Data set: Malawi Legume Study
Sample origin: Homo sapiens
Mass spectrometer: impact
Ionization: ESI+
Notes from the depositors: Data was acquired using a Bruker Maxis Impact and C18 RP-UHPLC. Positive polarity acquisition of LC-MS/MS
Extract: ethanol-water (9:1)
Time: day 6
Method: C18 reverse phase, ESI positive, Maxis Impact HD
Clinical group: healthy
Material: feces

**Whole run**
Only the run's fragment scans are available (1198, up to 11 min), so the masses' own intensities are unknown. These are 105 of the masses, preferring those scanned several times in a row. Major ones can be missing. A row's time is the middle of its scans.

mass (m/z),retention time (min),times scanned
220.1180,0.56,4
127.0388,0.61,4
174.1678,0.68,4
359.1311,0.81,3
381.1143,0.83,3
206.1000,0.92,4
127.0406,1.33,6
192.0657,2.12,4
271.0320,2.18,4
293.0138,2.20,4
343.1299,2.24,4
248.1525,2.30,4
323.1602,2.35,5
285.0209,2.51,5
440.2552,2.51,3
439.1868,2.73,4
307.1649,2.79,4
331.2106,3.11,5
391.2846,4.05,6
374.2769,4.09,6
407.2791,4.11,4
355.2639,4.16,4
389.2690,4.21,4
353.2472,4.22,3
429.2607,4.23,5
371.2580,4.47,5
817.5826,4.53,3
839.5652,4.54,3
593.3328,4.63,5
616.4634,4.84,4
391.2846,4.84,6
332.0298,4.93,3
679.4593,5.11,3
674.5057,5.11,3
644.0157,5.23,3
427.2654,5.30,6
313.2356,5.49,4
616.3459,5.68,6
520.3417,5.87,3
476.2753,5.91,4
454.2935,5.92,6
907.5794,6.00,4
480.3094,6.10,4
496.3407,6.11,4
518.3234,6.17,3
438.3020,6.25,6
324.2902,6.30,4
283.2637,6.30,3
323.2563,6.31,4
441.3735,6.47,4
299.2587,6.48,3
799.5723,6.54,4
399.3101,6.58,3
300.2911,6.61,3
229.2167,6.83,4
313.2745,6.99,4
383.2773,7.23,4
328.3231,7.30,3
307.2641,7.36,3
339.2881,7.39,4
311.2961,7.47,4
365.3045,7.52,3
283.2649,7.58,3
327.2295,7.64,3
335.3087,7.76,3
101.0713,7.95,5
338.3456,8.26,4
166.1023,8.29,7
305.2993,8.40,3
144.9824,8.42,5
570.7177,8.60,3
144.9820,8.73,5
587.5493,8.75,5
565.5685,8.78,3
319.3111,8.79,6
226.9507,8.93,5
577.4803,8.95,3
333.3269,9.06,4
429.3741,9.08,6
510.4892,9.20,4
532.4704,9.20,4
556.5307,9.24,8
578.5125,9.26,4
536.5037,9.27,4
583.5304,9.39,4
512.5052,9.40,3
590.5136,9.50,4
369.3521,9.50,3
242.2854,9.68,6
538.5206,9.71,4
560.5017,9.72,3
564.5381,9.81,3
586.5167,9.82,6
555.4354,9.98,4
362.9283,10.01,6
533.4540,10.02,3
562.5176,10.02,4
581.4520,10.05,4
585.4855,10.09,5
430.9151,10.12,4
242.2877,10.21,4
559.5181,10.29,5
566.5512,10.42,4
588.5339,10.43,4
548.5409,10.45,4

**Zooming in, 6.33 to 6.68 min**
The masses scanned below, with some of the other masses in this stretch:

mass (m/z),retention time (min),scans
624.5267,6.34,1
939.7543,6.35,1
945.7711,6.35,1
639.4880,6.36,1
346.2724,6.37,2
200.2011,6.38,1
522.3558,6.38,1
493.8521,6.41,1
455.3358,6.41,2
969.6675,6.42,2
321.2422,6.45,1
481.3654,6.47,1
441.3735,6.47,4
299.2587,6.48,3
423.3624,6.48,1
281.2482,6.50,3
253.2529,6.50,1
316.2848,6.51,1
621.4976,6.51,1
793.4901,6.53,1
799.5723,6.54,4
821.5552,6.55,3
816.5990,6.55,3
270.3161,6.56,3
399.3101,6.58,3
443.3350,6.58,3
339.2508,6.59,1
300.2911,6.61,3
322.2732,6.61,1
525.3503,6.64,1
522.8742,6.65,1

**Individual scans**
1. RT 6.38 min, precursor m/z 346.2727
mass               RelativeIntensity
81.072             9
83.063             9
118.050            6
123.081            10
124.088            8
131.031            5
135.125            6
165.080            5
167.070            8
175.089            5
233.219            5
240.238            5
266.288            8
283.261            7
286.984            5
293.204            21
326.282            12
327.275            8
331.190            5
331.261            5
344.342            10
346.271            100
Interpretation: Ion formula probably C22H36NO2+. This scan alone may not settle the call.

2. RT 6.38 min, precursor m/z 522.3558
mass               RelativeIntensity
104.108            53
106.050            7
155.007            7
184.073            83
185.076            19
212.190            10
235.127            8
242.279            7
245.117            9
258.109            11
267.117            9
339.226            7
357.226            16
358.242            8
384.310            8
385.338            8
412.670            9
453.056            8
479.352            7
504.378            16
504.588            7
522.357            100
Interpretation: Fragments are those of a lysophosphatidylcholine. Mass fits LPC 18:1, C26H52NO7P, as [M+H]+.
Assigned peaks:
  104.108 C5H14NO+
  106.050 C3H8NO3+
  184.073 C5H15NO4P+
  245.117 C15H17O3+
  258.109 C8H21NO6P+
  384.310 C22H42NO4+
  479.352 C25H52O6P+
  522.357 precursor

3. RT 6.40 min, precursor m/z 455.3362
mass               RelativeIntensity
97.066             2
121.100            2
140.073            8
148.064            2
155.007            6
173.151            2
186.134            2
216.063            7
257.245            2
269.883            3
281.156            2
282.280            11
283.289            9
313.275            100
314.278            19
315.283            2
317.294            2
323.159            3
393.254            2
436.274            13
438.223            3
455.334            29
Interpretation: Ion formula probably C24H48NaO6+. This scan alone may not settle the call. Confidence 0.73.
Assigned peaks:
  313.275 C19H37O3+
  455.334 precursor

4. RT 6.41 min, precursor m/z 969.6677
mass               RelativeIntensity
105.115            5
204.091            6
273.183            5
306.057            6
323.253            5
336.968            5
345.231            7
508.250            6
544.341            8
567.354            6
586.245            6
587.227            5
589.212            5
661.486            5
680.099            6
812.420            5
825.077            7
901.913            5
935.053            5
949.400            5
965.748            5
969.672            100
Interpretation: Ion formula C48H98NaO17+; adduct and structure open. This ion alone may not settle the call.

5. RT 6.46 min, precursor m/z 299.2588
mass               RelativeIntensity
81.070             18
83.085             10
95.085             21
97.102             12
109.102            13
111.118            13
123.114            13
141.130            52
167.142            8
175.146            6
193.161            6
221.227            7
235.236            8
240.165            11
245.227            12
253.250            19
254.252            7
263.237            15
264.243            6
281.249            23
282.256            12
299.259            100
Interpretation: Likely formula C18H34O3 ([M+H]+, ion C18H35O3+). Confidence 0.84.
Candidates for C18H34O3 [M+H]+, with the chance of each:
  10-Oxooctadecanoic acid, CCCCCCCCC(=O)CCCCCCCCC(=O)O 0.25
  FA 18:1+1O, CCCCCCCCC1OC1CCCCCCCC(=O)O 0.05
  other 0.70
Assigned peaks:
  81.070 C6H9+
  83.085 C6H11+
  95.085 C7H11+
  97.102 C7H13+
  109.102 C8H13+
  167.142 C11H19O+
  221.227 C16H29+
  245.227 C18H29+
  263.237 C18H31O+
  281.249 C18H33O2+
  299.259 precursor

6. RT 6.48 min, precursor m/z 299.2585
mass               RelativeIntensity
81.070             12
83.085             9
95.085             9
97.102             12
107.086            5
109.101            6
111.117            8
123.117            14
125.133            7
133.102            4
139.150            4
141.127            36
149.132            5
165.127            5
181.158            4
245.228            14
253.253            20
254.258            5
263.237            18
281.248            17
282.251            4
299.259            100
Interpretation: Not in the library, but it fragments like FA 18:2 offset by +18.0106 = +H2O. Ion formula C18H35O3+. Treat the relationship as a lead only.
Assigned peaks:
  81.070 C6H9+
  83.085 C6H11+
  95.085 C7H11+
  97.102 C7H13+
  107.086 C8H11+
  109.101 C8H13+
  111.117 C8H15+
  123.117 C9H15+
  125.133 C9H17+
  133.102 C10H13+
  141.127 C9H17O+
  149.132 C11H17+
  181.158 C12H21O+
  245.228 C18H29+
  263.237 C18H31O+
  281.248 C18H33O2+
  299.259 precursor

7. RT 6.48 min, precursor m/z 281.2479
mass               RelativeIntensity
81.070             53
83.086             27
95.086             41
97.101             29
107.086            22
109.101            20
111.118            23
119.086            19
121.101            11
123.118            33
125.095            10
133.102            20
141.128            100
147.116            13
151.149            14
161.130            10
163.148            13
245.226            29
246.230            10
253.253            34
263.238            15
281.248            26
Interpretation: Elutes with scan 5, and the two masses fit one molecule, C18H34O3, as [M+H]+ there and [M+H-H2O]+ here. So this ion is probably C18H33O2+.
Assigned peaks:
  81.070 C6H9+
  83.086 C6H11+
  95.086 C7H11+
  97.101 C7H13+
  107.086 C8H11+
  109.101 C8H13+
  111.118 C8H15+
  119.086 C9H11+
  121.101 C9H13+
  123.118 C9H15+
  133.102 C10H13+
  141.128 C9H17O+
  147.116 C11H15+
  151.149 C11H19+
  163.148 C12H19+
  245.226 C18H29+
  253.253 C17H33O+
  263.238 C18H31O+
  281.248 precursor

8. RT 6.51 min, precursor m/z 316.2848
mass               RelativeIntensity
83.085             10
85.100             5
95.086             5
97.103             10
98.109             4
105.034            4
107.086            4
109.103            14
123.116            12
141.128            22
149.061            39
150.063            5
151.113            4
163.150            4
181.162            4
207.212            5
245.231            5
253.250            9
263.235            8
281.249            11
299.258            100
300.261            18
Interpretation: Appears at about the same time as scan 5, and together they fit one molecule, C18H34O3, as [M+H]+ there and [M+NH4]+ here. The ion is then C18H38NO3+.
Assigned peaks:
  83.085 C6H11+
  85.100 C6H13+
  95.086 C7H11+
  107.086 C8H11+
  123.116 C9H15+
  141.128 C9H17O+
  151.113 C10H15O+
  207.212 C15H27+
  281.249 C18H33O2+
  299.258 C18H35O3+

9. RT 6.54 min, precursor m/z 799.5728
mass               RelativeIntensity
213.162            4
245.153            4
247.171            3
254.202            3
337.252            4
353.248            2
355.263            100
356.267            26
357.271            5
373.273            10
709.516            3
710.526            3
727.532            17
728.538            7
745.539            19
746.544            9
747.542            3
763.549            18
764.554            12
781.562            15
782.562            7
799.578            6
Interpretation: Likely formula C48H78O9 ([M+H]+, ion C48H79O9+). Confidence 0.88.
Candidates for C48H78O9 [M+H]+, with the chance of each:
  CC(CCC(=O)OC1CCC2(C)C(C1)CC(O)C1C2CC(O)C2(C)C(C(C)CCC(=O)O)CCC12)C1CCC2C3C(O)CC4CC(O)CCC4(C)C3CC(O)C12C 0.48
  CC(CCC(=O)OC(=O)CCC(C)C1CCC2C3C(O)CC4CC(O)CCC4(C)C3CC(O)C12C)C1CCC2C3C(O)CC4CC(O)CCC4(C)C3CC(O)C12C 0.07
  other 0.45
Assigned peaks:
  355.263 C24H35O2+
  373.273 C24H37O3+
  727.532 C48H71O5+
  745.539 C48H73O6+
  763.549 C48H75O7+
  781.562 C48H77O8+
  799.578 precursor

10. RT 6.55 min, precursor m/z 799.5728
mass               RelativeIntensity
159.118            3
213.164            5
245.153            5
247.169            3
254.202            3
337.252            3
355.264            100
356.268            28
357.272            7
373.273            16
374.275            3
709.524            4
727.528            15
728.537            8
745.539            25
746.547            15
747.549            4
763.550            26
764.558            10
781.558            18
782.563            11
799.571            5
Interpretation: Likely formula C48H78O9 ([M+H]+, ion C48H79O9+). Confidence 0.88.
Candidates for C48H78O9 [M+H]+, with the chance of each:
  CC(CCC(=O)OC1CCC2(C)C(C1)CC(O)C1C2CC(O)C2(C)C(C(C)CCC(=O)O)CCC12)C1CCC2C3C(O)CC4CC(O)CCC4(C)C3CC(O)C12C 0.48
  CC(CCC(=O)OC(=O)CCC(C)C1CCC2C3C(O)CC4CC(O)CCC4(C)C3CC(O)C12C)C1CCC2C3C(O)CC4CC(O)CCC4(C)C3CC(O)C12C 0.07
  other 0.45
Assigned peaks:
  213.164 C16H21+
  245.153 C16H21O2+
  355.264 C24H35O2+
  373.273 C24H37O3+
  727.528 C48H71O5+
  745.539 C48H73O6+
  763.550 C48H75O7+
  781.558 C48H77O8+
  799.571 precursor

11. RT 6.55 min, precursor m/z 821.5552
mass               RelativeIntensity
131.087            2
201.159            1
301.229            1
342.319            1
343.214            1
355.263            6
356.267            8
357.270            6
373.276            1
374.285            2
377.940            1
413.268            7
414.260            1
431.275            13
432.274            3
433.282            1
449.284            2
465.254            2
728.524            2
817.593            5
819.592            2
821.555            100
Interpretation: Appears at about the same time as scan 9, and the two masses fit one molecule, C48H78O9, as [M+H]+ there and [M+Na]+ here. That would make the ion C48H78NaO9+.
Candidates for C48H78O9 [M+Na]+, with the chance of each:
  CC(CCC(=O)OC1CCC2(C)C(C1)CC(O)C1C2CC(O)C2(C)C(C(C)CCC(=O)O)CCC12)C1CCC2C3C(O)CC4CC(O)CCC4(C)C3CC(O)C12C 0.14
  other 0.86
Assigned peaks:
  131.087 C10H11+
  343.214 C18H31O6+
  373.276 C24H37O3+
  821.555 precursor

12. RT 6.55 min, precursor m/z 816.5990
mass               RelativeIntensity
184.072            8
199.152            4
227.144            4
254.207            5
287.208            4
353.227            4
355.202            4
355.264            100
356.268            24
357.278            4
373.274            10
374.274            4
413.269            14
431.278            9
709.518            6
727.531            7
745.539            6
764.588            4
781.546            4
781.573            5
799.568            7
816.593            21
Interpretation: Appears at about the same time as scan 9, and together they fit one molecule, C48H78O9, as [M+H]+ there and [M+NH4]+ here. The ion is then C48H82NO9+.
Candidates for C48H78O9 [M+NH4]+, with the chance of each:
  CC(CCC(=O)OC1CCC2(C)C(C1)CC(O)C1C2CC(O)C2(C)C(C(C)CCC(=O)O)CCC12)C1CCC2C3C(O)CC4CC(O)CCC4(C)C3CC(O)C12C 0.39
  other 0.61
Assigned peaks:
  227.144 C16H19O+
  355.264 C24H35O2+
  373.274 C24H37O3+
  413.269 C26H37O4+
  431.278 C26H39O5+
  727.531 C48H71O5+
  745.539 C48H73O6+
  799.568 C48H79O9+
  816.593 precursor

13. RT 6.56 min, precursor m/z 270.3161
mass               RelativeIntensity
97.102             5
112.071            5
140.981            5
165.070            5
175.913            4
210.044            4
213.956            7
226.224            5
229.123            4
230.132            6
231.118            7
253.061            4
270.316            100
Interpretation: Ion formula probably C18H40N+.

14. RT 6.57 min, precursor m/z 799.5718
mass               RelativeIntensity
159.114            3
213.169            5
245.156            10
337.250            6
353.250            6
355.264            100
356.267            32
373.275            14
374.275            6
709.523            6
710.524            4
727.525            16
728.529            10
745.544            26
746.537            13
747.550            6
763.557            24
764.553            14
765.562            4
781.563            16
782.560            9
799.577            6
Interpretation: Likely formula C48H78O9 ([M+H]+, ion C48H79O9+). Confidence 0.88.
Candidates for C48H78O9 [M+H]+, with the chance of each:
  CC(CCC(=O)OC1CCC2(C)C(C1)CC(O)C1C2CC(O)C2(C)C(C(C)CCC(=O)O)CCC12)C1CCC2C3C(O)CC4CC(O)CCC4(C)C3CC(O)C12C 0.48
  CC(CCC(=O)OC(=O)CCC(C)C1CCC2C3C(O)CC4CC(O)CCC4(C)C3CC(O)C12C)C1CCC2C3C(O)CC4CC(O)CCC4(C)C3CC(O)C12C 0.07
  other 0.45
Assigned peaks:
  353.250 C24H33O2+
  355.264 C24H35O2+
  373.275 C24H37O3+
  727.525 C48H71O5+
  745.544 C48H73O6+
  763.557 C48H75O7+
  781.563 C48H77O8+
  799.577 precursor

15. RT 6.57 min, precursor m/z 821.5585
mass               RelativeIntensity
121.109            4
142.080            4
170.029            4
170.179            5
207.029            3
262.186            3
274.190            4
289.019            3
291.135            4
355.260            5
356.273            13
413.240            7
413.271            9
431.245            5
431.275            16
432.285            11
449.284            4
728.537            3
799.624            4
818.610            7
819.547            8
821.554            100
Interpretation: Appears at about the same time as scan 9, and together they fit one molecule, C48H78O9, as [M+H]+ there and [M+Na]+ here. That would make the ion C48H78NaO9+.

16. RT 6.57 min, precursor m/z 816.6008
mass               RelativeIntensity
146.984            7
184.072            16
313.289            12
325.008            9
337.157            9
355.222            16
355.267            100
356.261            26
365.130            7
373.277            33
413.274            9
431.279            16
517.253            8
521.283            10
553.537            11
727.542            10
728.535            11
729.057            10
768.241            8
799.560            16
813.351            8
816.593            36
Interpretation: Appears at about the same time as scan 9, and the two masses fit one molecule, C48H78O9, as [M+H]+ there and [M+NH4]+ here. So this ion is probably C48H82NO9+.

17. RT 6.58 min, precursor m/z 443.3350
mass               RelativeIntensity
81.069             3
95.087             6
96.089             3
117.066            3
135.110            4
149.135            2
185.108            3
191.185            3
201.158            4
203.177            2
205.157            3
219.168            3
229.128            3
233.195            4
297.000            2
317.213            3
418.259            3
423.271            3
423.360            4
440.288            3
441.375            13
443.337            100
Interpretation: Ion formula C23H48NaO6+; adduct and structure open. This ion alone may not settle the call.

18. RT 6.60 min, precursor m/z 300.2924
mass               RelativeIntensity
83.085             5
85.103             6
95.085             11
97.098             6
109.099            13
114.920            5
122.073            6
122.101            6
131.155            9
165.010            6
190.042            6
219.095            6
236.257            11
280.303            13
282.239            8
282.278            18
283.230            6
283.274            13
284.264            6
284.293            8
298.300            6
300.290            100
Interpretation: Ion formula C18H38NO2+; adduct and structure open. This scan alone may not settle the call.

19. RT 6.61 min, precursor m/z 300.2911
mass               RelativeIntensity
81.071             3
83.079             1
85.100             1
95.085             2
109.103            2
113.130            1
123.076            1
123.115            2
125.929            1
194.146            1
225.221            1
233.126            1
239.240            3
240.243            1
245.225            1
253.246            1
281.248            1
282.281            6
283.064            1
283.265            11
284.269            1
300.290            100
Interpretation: [M+H]+ of C18H37NO2; probably Palmitoylethanolamide, CCCCCCCCCCCCCCCC(=O)NCCO or a near isomer. Confidence 0.71. Class: Organonitrogen compounds.
Assigned peaks:
  81.071 C6H9+
  85.100 C6H13+
  95.085 C7H11+
  225.221 C15H29O+
  282.281 C18H36NO+
  283.265 C18H35O2+
  300.290 precursor

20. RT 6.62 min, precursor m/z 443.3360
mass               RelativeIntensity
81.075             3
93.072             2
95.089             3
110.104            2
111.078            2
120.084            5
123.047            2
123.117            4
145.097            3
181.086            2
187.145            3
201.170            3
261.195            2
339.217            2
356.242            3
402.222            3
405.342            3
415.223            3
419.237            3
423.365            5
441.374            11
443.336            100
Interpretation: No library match. No formula scored well. Low-mass fragments fit 123.117 C9H15+.

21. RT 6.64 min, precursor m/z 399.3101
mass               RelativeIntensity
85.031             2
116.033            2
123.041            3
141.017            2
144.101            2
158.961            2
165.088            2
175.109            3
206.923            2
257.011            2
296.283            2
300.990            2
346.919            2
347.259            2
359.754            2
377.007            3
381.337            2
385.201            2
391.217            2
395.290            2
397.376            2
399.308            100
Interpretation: Ion formula probably C21H44NaO5+. This ion alone may not settle the call.

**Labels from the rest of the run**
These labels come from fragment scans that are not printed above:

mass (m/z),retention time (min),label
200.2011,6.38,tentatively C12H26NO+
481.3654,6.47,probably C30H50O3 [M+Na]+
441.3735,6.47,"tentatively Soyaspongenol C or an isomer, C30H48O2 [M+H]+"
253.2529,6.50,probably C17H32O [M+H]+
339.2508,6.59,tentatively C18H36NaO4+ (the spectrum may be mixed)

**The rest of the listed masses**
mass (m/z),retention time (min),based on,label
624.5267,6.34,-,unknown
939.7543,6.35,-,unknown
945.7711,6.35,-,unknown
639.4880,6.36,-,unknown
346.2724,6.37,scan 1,tentatively C22H36NO2+
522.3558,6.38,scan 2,"LPC 18:1, C26H52NO7P [M+H]+"
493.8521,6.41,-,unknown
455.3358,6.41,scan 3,tentatively C24H48NaO6+
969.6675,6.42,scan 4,probably C48H98NaO17+
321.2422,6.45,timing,probably [M+Na]+ of the molecule that gives 299.2587 (C18H34O3)
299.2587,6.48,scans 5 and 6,probably C18H34O3 [M+H]+
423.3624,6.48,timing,probably [M+H-H2O]+ of the molecule that gives 441.3735 (tentatively Soyaspongenol C or an isomer)
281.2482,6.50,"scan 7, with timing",probably [M+H-H2O]+ of the molecule that gives 299.2587 (C18H34O3)
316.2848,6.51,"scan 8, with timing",probably [M+NH4]+ of the molecule that gives 299.2587 (C18H34O3)
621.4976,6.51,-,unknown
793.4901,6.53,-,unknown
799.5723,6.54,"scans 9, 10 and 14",probably C48H78O9 [M+H]+
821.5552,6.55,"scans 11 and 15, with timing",probably [M+Na]+ of the molecule that gives 799.5723 (C48H78O9)
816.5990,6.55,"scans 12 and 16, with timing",probably [M+NH4]+ of the molecule that gives 799.5723 (C48H78O9)
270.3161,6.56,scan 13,tentatively C18H40N+
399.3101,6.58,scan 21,tentatively C21H44NaO5+
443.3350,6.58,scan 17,probably C23H48NaO6+
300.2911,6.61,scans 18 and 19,"likely Palmitoylethanolamide or an isomer, C18H37NO2 [M+H]+"
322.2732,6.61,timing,probably [M+Na]+ of the molecule that gives 300.2911 (likely Palmitoylethanolamide or an isomer)
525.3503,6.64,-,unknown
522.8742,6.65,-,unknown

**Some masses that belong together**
- At 6.47 min, 2 masses probably come from one molecule, tentatively Soyaspongenol C or an isomer (C30H48O2): 441.3735 [M+H]+ and 423.3624 [M+H-H2O]+.
- At 6.48 min, 4 masses probably come from one molecule, C18H34O3: 299.2587 [M+H]+, 321.2422 [M+Na]+, 316.2848 [M+NH4]+ and 281.2482 [M+H-H2O]+.
- At 6.54 min, 3 masses probably come from one molecule, C48H78O9: 799.5723 [M+H]+, 821.5552 [M+Na]+ and 816.5990 [M+NH4]+.
- At 6.61 min, 2 masses probably come from one molecule, likely Palmitoylethanolamide or an isomer (C18H37NO2): 300.2911 [M+H]+ and 322.2732 [M+Na]+.